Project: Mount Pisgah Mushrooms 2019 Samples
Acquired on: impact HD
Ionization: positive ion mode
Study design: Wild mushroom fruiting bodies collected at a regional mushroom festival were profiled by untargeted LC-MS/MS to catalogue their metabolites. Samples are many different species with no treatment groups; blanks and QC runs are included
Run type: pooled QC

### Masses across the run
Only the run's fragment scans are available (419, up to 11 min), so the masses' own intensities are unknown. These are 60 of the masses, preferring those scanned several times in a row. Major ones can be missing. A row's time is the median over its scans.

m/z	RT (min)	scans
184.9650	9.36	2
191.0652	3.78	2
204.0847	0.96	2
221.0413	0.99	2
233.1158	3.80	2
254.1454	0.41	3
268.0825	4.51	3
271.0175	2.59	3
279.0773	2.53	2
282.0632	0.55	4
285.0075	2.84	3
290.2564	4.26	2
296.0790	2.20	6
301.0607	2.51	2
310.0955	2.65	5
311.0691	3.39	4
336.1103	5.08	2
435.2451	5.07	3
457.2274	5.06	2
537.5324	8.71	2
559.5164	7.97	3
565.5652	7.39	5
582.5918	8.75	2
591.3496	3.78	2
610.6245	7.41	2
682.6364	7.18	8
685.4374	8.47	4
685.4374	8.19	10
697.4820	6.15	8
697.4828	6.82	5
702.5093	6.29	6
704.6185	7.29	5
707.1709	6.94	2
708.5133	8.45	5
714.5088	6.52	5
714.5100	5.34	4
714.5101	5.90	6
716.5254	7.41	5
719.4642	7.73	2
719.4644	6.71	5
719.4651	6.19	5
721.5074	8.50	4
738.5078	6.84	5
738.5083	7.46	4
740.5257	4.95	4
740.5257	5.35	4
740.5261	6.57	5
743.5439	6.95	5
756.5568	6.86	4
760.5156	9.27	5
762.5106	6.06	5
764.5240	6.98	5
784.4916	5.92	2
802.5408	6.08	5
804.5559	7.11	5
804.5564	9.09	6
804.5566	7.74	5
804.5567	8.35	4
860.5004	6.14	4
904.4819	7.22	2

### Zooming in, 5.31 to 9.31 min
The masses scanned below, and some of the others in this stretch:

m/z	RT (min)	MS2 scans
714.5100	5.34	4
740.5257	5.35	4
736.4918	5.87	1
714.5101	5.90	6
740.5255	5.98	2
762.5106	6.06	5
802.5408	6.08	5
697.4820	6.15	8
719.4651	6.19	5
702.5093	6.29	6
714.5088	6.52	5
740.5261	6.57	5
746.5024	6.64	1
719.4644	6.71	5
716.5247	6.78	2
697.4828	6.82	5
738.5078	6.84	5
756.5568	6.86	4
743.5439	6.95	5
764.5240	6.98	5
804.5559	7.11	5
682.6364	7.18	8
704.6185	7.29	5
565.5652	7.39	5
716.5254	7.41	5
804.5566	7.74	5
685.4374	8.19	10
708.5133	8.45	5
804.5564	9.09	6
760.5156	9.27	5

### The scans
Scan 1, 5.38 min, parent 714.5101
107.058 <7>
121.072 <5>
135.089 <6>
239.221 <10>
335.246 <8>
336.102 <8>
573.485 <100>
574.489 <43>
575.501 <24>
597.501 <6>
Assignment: phosphatidylethanolamine; PE 34:3; C39H72NO8P; [M+H]+. Sum composition; the individual chains are not resolved.

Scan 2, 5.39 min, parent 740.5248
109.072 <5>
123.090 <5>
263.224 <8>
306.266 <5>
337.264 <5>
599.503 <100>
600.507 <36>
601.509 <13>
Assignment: Lipid: PE 36:4 (C41H74NO8P, [M+H]+). Sum composition; the individual chains are not resolved.

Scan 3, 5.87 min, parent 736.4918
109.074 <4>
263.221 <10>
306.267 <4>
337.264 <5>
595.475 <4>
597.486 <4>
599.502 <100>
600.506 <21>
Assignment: [M+Na]+ of PE 34:3, C39H72NO8P. This ion alone may not settle the call. Estimated probability 0.90.

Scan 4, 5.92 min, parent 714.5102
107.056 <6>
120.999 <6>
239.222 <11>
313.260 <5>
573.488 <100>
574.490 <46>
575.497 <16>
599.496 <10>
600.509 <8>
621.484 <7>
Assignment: Elutes with scan 3, and together they fit one molecule, C39H72NO8P, as [M+Na]+ there and [M+H]+ here. PE 34:3, C39H72NO8P, [M+H]+; phosphatidylethanolamine by its class-specific fragments.

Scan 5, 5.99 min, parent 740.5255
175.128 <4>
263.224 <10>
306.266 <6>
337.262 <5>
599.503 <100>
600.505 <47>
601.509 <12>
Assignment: Level 3: PE 36:4 | C41H74NO8P | [M+H]+. Sum composition; the individual chains are not resolved.

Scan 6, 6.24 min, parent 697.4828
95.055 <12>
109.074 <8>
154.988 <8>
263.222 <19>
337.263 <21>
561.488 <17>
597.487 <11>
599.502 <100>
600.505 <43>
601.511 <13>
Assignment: Ion C39H70O8P+, likely [M+H]+ of C39H69O8P; structure open. Estimated probability 0.92. Class: Glycerophospholipids.

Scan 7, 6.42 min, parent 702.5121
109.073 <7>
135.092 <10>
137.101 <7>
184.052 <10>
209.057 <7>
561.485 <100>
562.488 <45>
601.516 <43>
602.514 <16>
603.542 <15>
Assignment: Level 3: PE 33:2 | C38H72NO8P | [M+H]+. Sum composition; the individual chains are not resolved.

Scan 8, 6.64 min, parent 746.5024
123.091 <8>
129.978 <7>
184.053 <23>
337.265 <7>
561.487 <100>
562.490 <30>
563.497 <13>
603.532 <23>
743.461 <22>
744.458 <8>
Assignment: PS 33:2, C39H72NO10P, [M+H]+; phosphatidylserine by its class-specific fragments. Sum composition; the individual chains are not resolved.

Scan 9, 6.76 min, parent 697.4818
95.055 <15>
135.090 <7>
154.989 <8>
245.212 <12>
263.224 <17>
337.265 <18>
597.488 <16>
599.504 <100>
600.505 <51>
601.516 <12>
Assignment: Ion C39H70O8P+, likely [M+H]+ of C39H69O8P; structure open. Estimated probability 0.93. Class: Glycerophospholipids.

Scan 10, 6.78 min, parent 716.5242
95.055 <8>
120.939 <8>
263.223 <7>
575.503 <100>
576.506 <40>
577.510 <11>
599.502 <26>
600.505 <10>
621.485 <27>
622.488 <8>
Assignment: Fragments are those of a phosphatidylethanolamine. Mass fits PE 34:2, C39H74NO8P, as [M+H]+. Sum composition; the individual chains are not resolved.

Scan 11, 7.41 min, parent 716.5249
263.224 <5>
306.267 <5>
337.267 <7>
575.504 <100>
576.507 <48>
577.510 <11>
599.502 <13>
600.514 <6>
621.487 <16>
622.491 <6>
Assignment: Lipid: PE 34:2 (C39H74NO8P, [M+H]+). Sum composition; the individual chains are not resolved.

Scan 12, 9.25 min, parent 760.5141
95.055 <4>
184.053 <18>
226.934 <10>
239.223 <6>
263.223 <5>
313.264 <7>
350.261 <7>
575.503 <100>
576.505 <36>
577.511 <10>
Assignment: Level 3: PS 34:2 | C40H74NO10P | [M+H]+. Sum composition; the individual chains are not resolved.

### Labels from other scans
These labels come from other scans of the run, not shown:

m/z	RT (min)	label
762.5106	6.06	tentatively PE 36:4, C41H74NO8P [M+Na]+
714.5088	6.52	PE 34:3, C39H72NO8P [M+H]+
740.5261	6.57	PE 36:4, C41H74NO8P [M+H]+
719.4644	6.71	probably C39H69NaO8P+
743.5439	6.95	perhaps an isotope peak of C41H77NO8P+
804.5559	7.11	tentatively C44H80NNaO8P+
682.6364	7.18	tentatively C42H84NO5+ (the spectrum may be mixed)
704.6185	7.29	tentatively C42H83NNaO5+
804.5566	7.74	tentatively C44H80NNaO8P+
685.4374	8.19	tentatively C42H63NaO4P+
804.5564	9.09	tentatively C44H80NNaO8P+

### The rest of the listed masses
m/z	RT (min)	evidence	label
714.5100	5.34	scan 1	PE 34:3, C39H72NO8P [M+H]+
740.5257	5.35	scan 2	PE 36:4, C41H74NO8P [M+H]+
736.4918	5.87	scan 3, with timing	probably [M+Na]+ of the molecule that gives 714.5101 (PE 34:3)
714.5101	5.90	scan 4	PE 34:3, C39H72NO8P [M+H]+
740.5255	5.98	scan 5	PE 36:4, C41H74NO8P [M+H]+
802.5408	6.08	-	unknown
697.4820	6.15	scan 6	probably C39H69O8P [M+H]+
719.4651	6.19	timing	probably [M+Na]+ of the molecule that gives 697.4820 (C39H69O8P)
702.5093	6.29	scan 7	PE 33:2, C38H72NO8P [M+H]+
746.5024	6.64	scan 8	PS 33:2, C39H72NO10P [M+H]+
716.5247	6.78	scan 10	PE 34:2, C39H74NO8P [M+H]+
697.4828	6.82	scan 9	probably C39H69O8P [M+H]+
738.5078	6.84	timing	probably [M+Na]+ of the molecule that gives 716.5247 (PE 34:2)
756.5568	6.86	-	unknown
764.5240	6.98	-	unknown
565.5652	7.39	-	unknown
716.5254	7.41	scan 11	PE 34:2, C39H74NO8P [M+H]+
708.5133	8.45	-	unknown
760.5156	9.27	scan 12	PS 34:2, C40H74NO10P [M+H]+

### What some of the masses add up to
- At 5.90 min, 2 masses probably come from one molecule, PE 34:3 (C39H72NO8P): 714.5101 [M+H]+ and 736.4918 [M+Na]+.
- At 6.15 min, 2 masses probably come from one molecule, C39H69O8P: 697.4820 [M+H]+ and 719.4651 [M+Na]+.
- At 6.78 min, 2 masses probably come from one molecule, PE 34:2 (C39H74NO8P): 716.5247 [M+H]+ and 738.5078 [M+Na]+.